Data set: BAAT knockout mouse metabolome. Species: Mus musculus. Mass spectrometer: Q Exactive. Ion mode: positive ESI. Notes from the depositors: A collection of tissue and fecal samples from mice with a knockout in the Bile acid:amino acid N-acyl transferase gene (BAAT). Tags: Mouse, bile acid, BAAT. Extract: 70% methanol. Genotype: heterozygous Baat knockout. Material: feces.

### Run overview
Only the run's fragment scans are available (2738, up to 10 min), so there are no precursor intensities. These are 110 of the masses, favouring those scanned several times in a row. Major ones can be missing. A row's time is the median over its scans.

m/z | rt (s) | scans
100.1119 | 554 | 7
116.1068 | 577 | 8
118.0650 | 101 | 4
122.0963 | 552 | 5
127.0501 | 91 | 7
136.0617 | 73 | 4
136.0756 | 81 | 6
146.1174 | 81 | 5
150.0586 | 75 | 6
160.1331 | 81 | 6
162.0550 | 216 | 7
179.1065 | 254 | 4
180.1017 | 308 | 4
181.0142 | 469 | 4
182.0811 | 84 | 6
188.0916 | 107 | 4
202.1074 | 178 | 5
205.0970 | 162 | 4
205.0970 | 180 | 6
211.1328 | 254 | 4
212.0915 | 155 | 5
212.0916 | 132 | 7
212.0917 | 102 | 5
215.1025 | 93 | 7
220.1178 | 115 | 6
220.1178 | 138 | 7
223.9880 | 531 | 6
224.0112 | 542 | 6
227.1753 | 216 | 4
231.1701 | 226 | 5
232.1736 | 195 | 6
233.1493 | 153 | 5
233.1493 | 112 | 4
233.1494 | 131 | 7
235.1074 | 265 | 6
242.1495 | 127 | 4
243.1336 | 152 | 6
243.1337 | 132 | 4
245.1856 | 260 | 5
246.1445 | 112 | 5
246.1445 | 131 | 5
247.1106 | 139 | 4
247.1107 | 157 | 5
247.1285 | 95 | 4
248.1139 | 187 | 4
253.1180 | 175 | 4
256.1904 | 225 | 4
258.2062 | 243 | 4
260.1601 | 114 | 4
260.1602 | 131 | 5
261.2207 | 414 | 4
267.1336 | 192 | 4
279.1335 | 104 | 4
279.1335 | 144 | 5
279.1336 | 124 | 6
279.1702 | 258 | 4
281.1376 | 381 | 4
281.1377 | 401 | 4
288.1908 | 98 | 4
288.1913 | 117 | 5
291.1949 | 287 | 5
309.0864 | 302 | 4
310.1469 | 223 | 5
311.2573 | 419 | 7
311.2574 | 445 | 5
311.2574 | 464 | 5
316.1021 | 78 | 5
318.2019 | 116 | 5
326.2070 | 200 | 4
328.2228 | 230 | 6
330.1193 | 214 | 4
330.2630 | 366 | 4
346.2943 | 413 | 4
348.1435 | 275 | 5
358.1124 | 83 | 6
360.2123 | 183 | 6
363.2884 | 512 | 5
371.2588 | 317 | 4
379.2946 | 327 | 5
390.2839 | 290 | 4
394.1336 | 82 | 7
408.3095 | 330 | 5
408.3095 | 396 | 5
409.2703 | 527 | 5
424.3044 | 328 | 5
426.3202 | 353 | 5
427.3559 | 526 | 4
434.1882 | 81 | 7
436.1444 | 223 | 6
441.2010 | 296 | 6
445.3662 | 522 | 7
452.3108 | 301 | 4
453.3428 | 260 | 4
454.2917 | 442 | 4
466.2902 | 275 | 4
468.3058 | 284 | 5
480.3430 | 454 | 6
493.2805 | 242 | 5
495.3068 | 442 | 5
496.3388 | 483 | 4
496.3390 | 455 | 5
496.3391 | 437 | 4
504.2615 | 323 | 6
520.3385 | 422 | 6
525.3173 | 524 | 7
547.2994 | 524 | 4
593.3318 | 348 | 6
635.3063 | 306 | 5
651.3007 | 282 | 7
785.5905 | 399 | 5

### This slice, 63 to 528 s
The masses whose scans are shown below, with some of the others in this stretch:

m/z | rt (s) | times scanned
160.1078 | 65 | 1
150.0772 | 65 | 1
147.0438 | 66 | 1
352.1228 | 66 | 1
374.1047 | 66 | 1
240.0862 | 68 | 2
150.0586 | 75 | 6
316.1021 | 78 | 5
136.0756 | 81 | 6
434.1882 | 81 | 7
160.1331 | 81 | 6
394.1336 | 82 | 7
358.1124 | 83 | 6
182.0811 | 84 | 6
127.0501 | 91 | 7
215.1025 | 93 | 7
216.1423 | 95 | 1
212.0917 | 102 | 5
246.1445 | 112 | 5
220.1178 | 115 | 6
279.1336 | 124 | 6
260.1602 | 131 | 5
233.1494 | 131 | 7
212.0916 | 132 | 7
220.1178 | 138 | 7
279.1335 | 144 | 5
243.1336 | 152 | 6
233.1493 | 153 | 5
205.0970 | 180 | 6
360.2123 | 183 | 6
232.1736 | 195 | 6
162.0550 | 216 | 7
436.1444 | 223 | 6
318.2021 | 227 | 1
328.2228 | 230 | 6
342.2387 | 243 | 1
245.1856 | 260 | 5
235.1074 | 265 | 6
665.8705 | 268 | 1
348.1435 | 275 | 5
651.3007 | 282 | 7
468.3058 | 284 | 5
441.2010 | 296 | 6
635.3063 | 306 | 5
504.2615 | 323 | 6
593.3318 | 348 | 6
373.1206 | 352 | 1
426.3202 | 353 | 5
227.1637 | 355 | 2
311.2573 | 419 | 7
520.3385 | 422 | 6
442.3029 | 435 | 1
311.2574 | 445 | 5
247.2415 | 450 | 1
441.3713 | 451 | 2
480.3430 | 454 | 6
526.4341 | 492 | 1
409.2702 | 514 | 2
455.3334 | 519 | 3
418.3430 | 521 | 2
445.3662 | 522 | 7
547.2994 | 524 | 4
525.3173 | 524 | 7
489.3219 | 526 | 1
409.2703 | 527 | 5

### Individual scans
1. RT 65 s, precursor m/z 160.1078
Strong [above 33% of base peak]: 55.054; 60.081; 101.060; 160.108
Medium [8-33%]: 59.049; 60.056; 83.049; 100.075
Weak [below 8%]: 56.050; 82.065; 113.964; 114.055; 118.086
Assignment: C6H14N3O2+; most likely C6H13N3O2 as [M+H]+. No structure assigned.
Peak formulas, by exact mass:
- 55.054 C4H7+ (C2H7N3O2 lost)
- 59.049 C3H7O+ (C3H7N3O lost)
- 60.081 C3H10N+ (C3H4N2O2 lost)
- 82.065 C5H8N+ (CH6N2O2 lost)
- 83.049 C5H7O+ (CH7N3O lost)
- 100.075 C5H10NO+ (CH4N2O lost)
- 101.060 C5H9O2+ (CH5N3 lost)
- 118.086 C5H12NO2+ (CH2N2 lost)
- 160.108 C6H14N3O2+ precursor
Chance of each structure for C6H13N3O2 [M+H]+:
- delta-guanidinovaleric acid, N=C(N)NCCCCC(=O)O, p=0.38
- none of these, p=0.62

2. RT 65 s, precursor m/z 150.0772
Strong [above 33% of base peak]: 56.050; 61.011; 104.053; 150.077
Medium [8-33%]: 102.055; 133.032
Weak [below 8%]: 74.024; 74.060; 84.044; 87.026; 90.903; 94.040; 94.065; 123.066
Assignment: [M+H]+ of C6H7N5, probably CNc1ncnc2nc[nH]c12.

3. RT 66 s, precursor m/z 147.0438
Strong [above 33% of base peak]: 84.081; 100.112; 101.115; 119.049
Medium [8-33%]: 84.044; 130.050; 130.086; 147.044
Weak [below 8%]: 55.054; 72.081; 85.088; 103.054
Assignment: Neutral losses: CO to 119.049. By mass alone: 84.081 C5H10N+, 84.044 C4H6NO+, 72.081 C4H10N+. Possible markers: 84.081 (lysine or pipecolate immonium), 84.044 (glutamate or glutamine fragment). No confident formula. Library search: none.

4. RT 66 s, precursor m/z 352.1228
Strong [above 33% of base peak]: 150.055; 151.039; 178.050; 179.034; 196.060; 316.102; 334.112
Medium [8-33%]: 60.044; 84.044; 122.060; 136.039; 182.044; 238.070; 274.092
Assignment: Tentatively N-Acetyl-9-O-acetylneuraminic acid, CC(=O)NC1C(O)CC(O)(C(=O)O)OC1C(O)C(O)COC(C)=O or a related isomer (C13H21NO10, [M+H]+).
Peak formulas, by exact mass:
- 60.044 C2H6NO+
- 84.044 C4H6NO+
- 122.060 C7H8NO+
- 136.039 C7H6NO2+
- 150.055 C8H8NO2+
- 151.039 C8H7O3+
- 178.050 C9H8NO3+
- 179.034 C9H7O4+
- 182.044 C8H8NO4+
- 238.070 C11H12NO5+
- 274.092 C11H16NO7+ (C2H6O3 lost)
- 316.102 C13H18NO8+ (2 H2O lost)
- 334.112 C13H20NO9+ (H2O lost)
Chance of each structure for C13H21NO10 [M+H]+:
- N-Acetyl-9-O-acetylneuraminic acid, CC(=O)NC1C(O)CC(O)(C(=O)O)OC1C(O)C(O)COC(C)=O, p=0.31
- 7-O-Acetyl-N-acetylneuraminic acid, CC(=O)NC1C(O)CC(O)(C(=O)O)OC1C(OC(C)=O)C(O)CO, p=0.07
- CC(=O)OCC(O)C(O)C1OC(O)(C(=O)O)CC(O)(C(C)=O)C1N, p=0.04
- CC(=O)NC1C(OC(C)=O)CC(O)(C(=O)O)OC1C(O)C(O)CO, p=0.04
- none of these, p=0.54

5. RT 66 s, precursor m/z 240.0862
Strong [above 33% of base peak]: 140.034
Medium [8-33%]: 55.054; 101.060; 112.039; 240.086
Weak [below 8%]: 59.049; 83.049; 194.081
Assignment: C11H14NO5+; most likely C11H13NO5 as [M+H]+. No structure assigned.
Peak formulas, by exact mass:
- 55.054 C4H7+ (C7H7NO5 lost)
- 59.049 C3H7O+ (C8H7NO4 lost)
- 83.049 C5H7O+ (C6H7NO4 lost)
- 101.060 C5H9O2+ (C6H5NO3 lost)
- 112.039 C5H6NO2+ (C6H8O3 lost)
- 140.034 C6H6NO3+ (C5H8O2 lost)
- 240.086 C11H14NO5+ precursor

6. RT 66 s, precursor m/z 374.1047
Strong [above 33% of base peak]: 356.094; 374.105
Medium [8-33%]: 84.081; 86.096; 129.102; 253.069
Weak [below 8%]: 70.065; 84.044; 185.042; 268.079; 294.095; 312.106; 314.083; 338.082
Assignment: Elutes with scan 4, and the two masses fit one molecule, C13H21NO10, as [M+H]+ there and [M+Na]+ here. The ion is then C13H21NNaO10+.
Peak formulas, by exact mass:
- 70.065 C4H8N+
- 84.044 C4H6NO+
- 84.081 C5H10N+
- 86.096 C5H12N+
- 185.042 C6H10NaO5+ (C7H11NO5 lost)
- 253.069 C10H14NaO6+ (C3H7NO4 lost)
- 268.079 C10H15NNaO6+ (C3H6O4 lost)
- 294.095 C12H17NNaO6+ (CH4O4 lost)
- 312.106 C12H19NNaO7+ (CH2O3 lost)
- 314.083 C11H17NNaO8+ (C2H4O2 lost)
- 356.094 C13H19NNaO9+ (H2O lost)
- 374.105 C13H21NNaO10+ precursor
Chance of each structure for C13H21NO10 [M+Na]+:
- N-Acetyl-9-O-acetylneuraminic acid, CC(=O)NC1C(O)CC(O)(C(=O)O)OC1C(O)C(O)COC(C)=O, p=0.27
- CC(=O)NC1C(C(O)C(O)CO)OC(O)(C(=O)O)CC1(O)C(C)=O, p=0.12
- CC(=O)NC1C(O)CC(O)(C(=O)O)OC1C(O)C(O)C(O)C(C)=O, p=0.09
- CC(=O)NC1C(O)CC(O)(C(=O)O)OC1C(O)C(CO)OC(C)=O, p=0.07
- CC(=O)N(C(C)=O)C1C(O)CC(O)(C(=O)O)OC1C(O)C(O)CO, p=0.06
- none of these, p=0.39

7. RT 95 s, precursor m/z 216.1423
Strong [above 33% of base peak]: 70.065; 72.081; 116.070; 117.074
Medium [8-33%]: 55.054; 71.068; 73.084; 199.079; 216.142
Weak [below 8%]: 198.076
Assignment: Composition C10H19N2O3+; not identified further. What was isolated is the M+1 isotope of that ion.

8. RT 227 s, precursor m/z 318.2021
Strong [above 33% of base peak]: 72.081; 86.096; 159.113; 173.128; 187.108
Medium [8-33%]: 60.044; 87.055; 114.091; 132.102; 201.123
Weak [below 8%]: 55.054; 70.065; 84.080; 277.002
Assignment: C14H28N3O5+; most likely C14H27N3O5 as [M+H]+. No structure assigned. Likely class: Carboxylic acids and derivatives.
Peak formulas, by exact mass:
- 55.054 C4H7+
- 60.044 C2H6NO+
- 70.065 C4H8N+
- 72.081 C4H10N+
- 84.080 C5H10N+
- 86.096 C5H12N+
- 87.055 C3H7N2O+
- 114.091 C6H12NO+
- 132.102 C6H14NO2+ (C8H14N2O3 lost)
- 159.113 C7H15N2O2+ (C7H13NO3 lost)
- 173.128 C8H17N2O2+ (C6H11NO3 lost)
- 187.108 C8H15N2O3+ (C6H13NO2 lost)
- 201.123 C9H17N2O3+ (C5H11NO2 lost)
Chance of each structure for C14H27N3O5 [M+H]+:
- Ser-Val-Ile, CCC(C)C(NC(=O)C(NC(=O)C(N)CO)C(C)C)C(=O)O, p=0.20
- Ser-Val-Leu, CC(C)CC(NC(=O)C(NC(=O)C(N)CO)C(C)C)C(=O)O, p=0.15
- Ser-Leu-Val, CC(C)CC(NC(=O)C(N)CO)C(=O)NC(C(=O)O)C(C)C, p=0.07
- none of these, p=0.58

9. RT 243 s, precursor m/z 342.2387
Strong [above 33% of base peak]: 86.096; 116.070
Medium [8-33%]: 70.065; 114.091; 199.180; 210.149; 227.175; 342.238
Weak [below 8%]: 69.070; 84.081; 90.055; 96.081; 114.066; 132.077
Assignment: Tentatively Ile-Ile-Pro, CCC(C)C(N)C(=O)NC(C(=O)N1CCCC1C(=O)O)C(C)CC or a related isomer (C17H31N3O4, [M+H]+).
Peak formulas, by exact mass:
- 69.070 C5H9+
- 70.065 C4H8N+
- 84.081 C5H10N+
- 86.096 C5H12N+
- 90.055 C3H8NO2+
- 96.081 C6H10N+
- 114.066 C4H8N3O+
- 114.091 C6H12NO+
- 116.070 C5H10NO2+
- 132.077 C4H10N3O2+
- 199.180 C11H23N2O+ (C6H9NO3 lost)
- 210.149 C12H20NO2+ (C5H12N2O2 lost)
- 227.175 C12H23N2O2+ (C5H9NO2 lost)
- 342.238 C17H32N3O4+ precursor
Chance of each structure for C17H31N3O4 [M+H]+:
- Ile-Ile-Pro, CCC(C)C(N)C(=O)NC(C(=O)N1CCCC1C(=O)O)C(C)CC, p=0.25
- Ile-Leu-Pro, CCC(C)C(N)C(=O)NC(CC(C)C)C(=O)N1CCCC1C(=O)O, p=0.08
- Leu-Ile-Pro, CCC(C)C(NC(=O)C(N)CC(C)C)C(=O)N1CCCC1C(=O)O, p=0.05
- Leu-Leu-Pro, CC(C)CC(N)C(=O)NC(CC(C)C)C(=O)N1CCCC1C(=O)O, p=0.05
- none of these, p=0.57

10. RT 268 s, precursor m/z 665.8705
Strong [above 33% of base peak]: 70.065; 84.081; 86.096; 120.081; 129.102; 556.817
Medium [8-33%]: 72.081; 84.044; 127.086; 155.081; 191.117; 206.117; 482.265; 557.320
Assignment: By mass alone: 155.081 C7H11N2O2+, 129.102 C6H13N2O+, 127.086 C6H11N2O+, 120.081 C8H10N+, 86.096 C5H12N+, 84.081 C5H10N+, 84.044 C4H6NO+, 72.081 C4H10N+, 70.065 C4H8N+. Possible markers: 120.081 (phenylalanine immonium), 86.096 (leucine or isoleucine immonium), 84.081 (lysine or pipecolate immonium). No confident formula. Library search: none.

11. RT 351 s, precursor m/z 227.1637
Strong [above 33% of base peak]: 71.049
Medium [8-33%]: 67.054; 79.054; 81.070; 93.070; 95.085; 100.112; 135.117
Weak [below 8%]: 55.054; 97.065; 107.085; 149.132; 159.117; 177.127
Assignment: A weak lead: FA 12:2;O methyl ester, C13H22O3, [M+H]+.
Peak formulas, by exact mass:
- 55.054 C4H7+ (C9H16O3 lost)
- 67.054 C5H7+ (C8H16O3 lost)
- 71.049 C4H7O+ (C9H16O2 lost)
- 79.054 C6H7+ (C7H16O3 lost)
- 81.070 C6H9+ (C7H14O3 lost)
- 93.070 C7H9+ (C6H14O3 lost)
- 95.085 C7H11+ (C6H12O3 lost)
- 97.065 C6H9O+ (C7H14O2 lost)
- 107.085 C8H11+ (C5H12O3 lost)
- 135.117 C10H15+ (C3H8O3 lost)
- 149.132 C11H17+ (C2H6O3 lost)
- 159.117 C12H15+
- 177.127 C12H17O+

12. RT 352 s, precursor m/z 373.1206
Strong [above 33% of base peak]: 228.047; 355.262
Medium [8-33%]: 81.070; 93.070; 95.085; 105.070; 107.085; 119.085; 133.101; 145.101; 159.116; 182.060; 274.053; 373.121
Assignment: By mass alone: 159.116 C12H15+, 145.101 C11H13+, 133.101 C10H13+, 119.085 C9H11+, 107.085 C8H11+, 105.070 C8H9+, 95.085 C7H11+, 93.070 C7H9+, 81.070 C6H9+. No confident formula. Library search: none.

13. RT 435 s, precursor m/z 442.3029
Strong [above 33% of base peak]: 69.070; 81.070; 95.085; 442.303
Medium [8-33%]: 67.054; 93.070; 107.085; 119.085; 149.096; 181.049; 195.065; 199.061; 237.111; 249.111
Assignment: C28H41O4+; most likely C28H40O4 as [M+H]+. No structure assigned. What was isolated is the M+1 isotope of that ion.

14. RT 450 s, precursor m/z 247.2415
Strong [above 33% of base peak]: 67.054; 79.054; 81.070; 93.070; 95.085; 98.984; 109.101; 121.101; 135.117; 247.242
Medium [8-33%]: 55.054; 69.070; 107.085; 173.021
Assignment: Composition C18H31+; not identified further.
Peak formulas, by exact mass:
- 55.054 C4H7+ (C14H24 lost)
- 67.054 C5H7+ (C13H24 lost)
- 69.070 C5H9+ (C13H22 lost)
- 79.054 C6H7+ (C12H24 lost)
- 81.070 C6H9+ (C12H22 lost)
- 93.070 C7H9+ (C11H22 lost)
- 95.085 C7H11+ (C11H20 lost)
- 107.085 C8H11+ (C10H20 lost)
- 109.101 C8H13+ (C10H18 lost)
- 121.101 C9H13+ (C9H18 lost)
- 135.117 C10H15+ (C8H16 lost)
- 247.242 C18H31+ precursor

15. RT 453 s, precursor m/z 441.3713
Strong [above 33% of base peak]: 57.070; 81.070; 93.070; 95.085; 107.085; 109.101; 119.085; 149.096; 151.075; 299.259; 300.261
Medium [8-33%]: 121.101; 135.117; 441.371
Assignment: C30H49O2+; most likely C30H48O2 as [M+H]+. No structure assigned.
Peak formulas, by exact mass:
- 57.070 C4H9+
- 81.070 C6H9+
- 93.070 C7H9+
- 95.085 C7H11+
- 107.085 C8H11+
- 109.101 C8H13+
- 119.085 C9H11+
- 121.101 C9H13+
- 135.117 C10H15+
- 149.096 C10H13O+
- 151.075 C9H11O2+
- 441.371 C30H49O2+ precursor
Chance of each structure for C30H48O2 [M+H]+:
- Canophyllal, CC1C(=O)CCC2C1(C)CCC1C2(C)CCC2(C)C3CC(C)(C)CCC3(C=O)CCC12C, p=0.05
- Soyaspongenol C, CC1(C)C=CC2(C)CCC3(C)C(=CCC4C5(C)CCC(O)C(C)(CO)C5CCC43C)C2C1, p=0.04
- allobetulone, CC1(C)CCC23CCC4(C)C(CCC5C6(C)CCC(=O)C(C)(C)C6CCC54C)C2C1OC3, p=0.04
- betulone, C=C(C)C1CCC2(CO)CCC3(C)C(CCC4C5(C)CCC(=O)C(C)(C)C5CCC43C)C12, p=0.04
- none of these, p=0.83

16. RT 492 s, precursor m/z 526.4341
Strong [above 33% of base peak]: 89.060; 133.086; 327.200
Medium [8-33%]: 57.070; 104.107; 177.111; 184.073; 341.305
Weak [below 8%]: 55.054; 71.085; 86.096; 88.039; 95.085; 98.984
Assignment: By mass alone: 133.086 C6H13O3+, 104.107 C5H14NO+, 95.085 C7H11+, 89.060 C4H9O2+, 88.039 C3H6NO2+, 86.096 C5H12N+, 71.085 C5H11+, 57.070 C4H9+, 55.054 C4H7+. Possible markers: 133.086 (polyethylene glycol unit), 89.060 (polyethylene glycol unit). No confident formula. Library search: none.

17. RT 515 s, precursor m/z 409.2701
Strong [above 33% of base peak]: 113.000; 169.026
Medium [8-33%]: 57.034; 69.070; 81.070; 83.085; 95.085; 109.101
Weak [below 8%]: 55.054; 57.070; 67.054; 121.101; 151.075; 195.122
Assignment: C20H42O6P+; most likely C20H41O6P as [M+H]+. No structure assigned.
Peak formulas, by exact mass:
- 55.054 C4H7+
- 57.034 C3H5O+
- 57.070 C4H9+
- 67.054 C5H7+
- 69.070 C5H9+
- 81.070 C6H9+
- 83.085 C6H11+
- 95.085 C7H11+
- 109.101 C8H13+
- 113.000 CH6O4P+
- 121.101 C9H13+
- 151.075 C9H11O2+
- 169.026 C4H10O5P+
Chance of each structure for C20H41O6P [M+H]+:
- CCCCCCCCCCCCCCCC1OCC(COP(=O)(O)OC)O1 (in silico), p=0.19
- none of these, p=0.81

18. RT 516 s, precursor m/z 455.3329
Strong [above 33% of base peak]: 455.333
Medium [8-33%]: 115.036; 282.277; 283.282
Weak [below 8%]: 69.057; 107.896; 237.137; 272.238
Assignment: Ion formula probably C24H48NaO6+. This scan alone may not settle the call.

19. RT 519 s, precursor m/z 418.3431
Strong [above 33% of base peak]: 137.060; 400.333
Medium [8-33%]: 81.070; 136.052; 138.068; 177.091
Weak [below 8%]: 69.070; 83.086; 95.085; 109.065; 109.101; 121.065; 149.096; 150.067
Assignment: Neutral losses: H2O to 400.333. Tentative formulas, best first: C25H44N3O2+ 0.73. The first would be C25H43N3O2 as [M+H]+. Assuming C25H44N3O2+: fragments: 400.333 C25H42N3O+, 177.091 C11H13O2+, 137.060 C8H9O2+, 121.065 C8H9O+, 109.101 C8H13+, 109.065 C7H9O+, 95.085 C7H11+, 83.086 C6H11+, 81.070 C6H9+, 69.070 C5H9+. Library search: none.

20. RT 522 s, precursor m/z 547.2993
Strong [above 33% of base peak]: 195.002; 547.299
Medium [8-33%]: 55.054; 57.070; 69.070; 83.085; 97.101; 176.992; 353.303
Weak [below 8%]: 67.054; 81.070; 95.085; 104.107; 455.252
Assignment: A weak lead: LPG 19:1, C25H49O9P, [M+Na]+.
Peak formulas, by exact mass:
- 55.054 C4H7+
- 57.070 C4H9+
- 67.054 C5H7+
- 69.070 C5H9+
- 81.070 C6H9+
- 83.085 C6H11+
- 95.085 C7H11+
- 97.101 C7H13+
- 176.992 C3H7NaO5P+
- 195.002 C3H9NaO6P+
- 455.252 C22H41NaO6P+ (C3H8O3 lost)
- 547.299 C25H49NaO9P+ precursor

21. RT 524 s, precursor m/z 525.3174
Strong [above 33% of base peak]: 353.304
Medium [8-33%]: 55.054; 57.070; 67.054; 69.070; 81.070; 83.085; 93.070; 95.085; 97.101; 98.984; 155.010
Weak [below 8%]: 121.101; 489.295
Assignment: Appears at about the same time as scan 20, and together they fit one molecule, C25H49O9P, as [M+Na]+ there and [M+H]+ here. A weak lead: LPG 19:1, C25H49O9P, [M+H]+.
Peak formulas, by exact mass:
- 55.054 C4H7+
- 57.070 C4H9+
- 67.054 C5H7+
- 69.070 C5H9+
- 81.070 C6H9+
- 83.085 C6H11+
- 93.070 C7H9+
- 95.085 C7H11+
- 97.101 C7H13+
- 98.984 H4O4P+
- 121.101 C9H13+
- 155.010 C3H8O5P+
- 353.304 C22H41O3+ (C3H9O6P lost)
- 489.295 C25H46O7P+ (2 H2O lost)

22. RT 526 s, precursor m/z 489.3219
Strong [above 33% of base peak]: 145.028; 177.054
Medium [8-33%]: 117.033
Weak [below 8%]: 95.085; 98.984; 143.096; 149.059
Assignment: Ion formula probably C29H45O6+. Likely class: Cinnamic acids and derivatives.
Peak formulas, by exact mass:
- 117.033 C8H5O+
- 145.028 C9H5O2+
- 149.059 C9H9O2+
- 177.054 C10H9O3+

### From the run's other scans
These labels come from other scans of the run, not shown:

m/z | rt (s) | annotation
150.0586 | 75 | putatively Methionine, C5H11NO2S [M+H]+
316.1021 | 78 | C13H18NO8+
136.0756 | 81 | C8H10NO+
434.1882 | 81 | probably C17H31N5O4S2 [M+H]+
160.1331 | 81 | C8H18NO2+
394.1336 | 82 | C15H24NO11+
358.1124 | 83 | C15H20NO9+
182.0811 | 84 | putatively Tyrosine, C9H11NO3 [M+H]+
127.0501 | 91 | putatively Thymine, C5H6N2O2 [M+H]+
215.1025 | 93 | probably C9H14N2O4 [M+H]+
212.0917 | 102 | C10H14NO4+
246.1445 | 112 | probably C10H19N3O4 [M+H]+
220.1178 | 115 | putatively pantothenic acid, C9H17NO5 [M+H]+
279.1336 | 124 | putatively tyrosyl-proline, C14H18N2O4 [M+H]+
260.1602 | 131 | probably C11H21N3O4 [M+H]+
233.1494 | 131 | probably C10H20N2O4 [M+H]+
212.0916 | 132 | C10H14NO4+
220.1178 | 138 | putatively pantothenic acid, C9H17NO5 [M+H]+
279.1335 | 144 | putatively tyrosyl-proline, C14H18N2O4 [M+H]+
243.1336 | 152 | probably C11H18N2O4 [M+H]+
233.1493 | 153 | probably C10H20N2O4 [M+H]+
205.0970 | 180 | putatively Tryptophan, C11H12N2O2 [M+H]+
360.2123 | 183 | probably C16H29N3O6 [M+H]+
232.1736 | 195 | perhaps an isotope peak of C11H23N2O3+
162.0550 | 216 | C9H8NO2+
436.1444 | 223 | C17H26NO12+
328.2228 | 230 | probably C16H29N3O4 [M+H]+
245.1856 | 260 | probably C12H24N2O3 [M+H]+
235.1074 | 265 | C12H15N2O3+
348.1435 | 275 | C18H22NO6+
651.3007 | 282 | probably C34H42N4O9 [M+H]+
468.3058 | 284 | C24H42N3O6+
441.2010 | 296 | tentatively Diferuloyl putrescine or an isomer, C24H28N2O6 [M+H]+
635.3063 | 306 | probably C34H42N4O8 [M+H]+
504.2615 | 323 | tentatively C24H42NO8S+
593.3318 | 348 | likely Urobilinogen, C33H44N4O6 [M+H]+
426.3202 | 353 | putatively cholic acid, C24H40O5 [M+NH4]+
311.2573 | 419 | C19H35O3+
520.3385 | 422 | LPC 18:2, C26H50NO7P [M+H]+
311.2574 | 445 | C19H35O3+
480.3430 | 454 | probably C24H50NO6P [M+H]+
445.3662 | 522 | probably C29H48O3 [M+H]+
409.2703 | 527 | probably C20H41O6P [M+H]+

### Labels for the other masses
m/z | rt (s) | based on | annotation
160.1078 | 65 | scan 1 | probably C6H13N3O2 [M+H]+
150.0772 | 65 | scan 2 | likely CNc1ncnc2nc[nH]c12, C6H7N5 [M+H]+
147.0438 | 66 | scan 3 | unlabelled
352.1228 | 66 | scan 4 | tentatively N-Acetyl-9-O-acetylneuraminic acid or an isomer, C13H21NO10 [M+H]+
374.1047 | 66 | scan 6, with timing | probably [M+Na]+ of the molecule that gives 352.1228 (tentatively N-Acetyl-9-O-acetylneuraminic acid or an isomer)
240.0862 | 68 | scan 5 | probably C11H13NO5 [M+H]+
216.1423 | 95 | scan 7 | perhaps an isotope peak of C10H19N2O3+
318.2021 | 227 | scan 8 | probably C14H27N3O5 [M+H]+
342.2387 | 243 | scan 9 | tentatively Ile-Ile-Pro or an isomer, C17H31N3O4 [M+H]+
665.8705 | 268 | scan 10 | unlabelled
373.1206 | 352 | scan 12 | unlabelled
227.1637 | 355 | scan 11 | tentatively FA 12:2;O methyl ester, C13H22O3 [M+H]+
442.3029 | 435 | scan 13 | perhaps an isotope peak of C28H41O4+
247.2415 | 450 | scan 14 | C18H31+
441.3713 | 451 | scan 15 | probably C30H48O2 [M+H]+
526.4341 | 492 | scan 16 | unlabelled
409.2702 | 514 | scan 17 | probably C20H41O6P [M+H]+
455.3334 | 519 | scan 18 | tentatively C24H48NaO6+
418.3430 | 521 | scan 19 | unlabelled
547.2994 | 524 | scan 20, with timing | probably [M+Na]+ of the molecule that gives 525.3173 (tentatively LPG 19:1)
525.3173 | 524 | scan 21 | tentatively LPG 19:1, C25H49O9P [M+H]+
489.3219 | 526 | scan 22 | tentatively C29H45O6+

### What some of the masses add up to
- At 66 s, 2 masses probably come from one molecule, tentatively N-Acetyl-9-O-acetylneuraminic acid or an isomer (C13H21NO10): 352.1228 [M+H]+ and 374.1047 [M+Na]+.
- At 524 s, 2 masses probably come from one molecule, tentatively LPG 19:1 (C25H49O9P): 525.3173 [M+H]+ and 547.2994 [M+Na]+.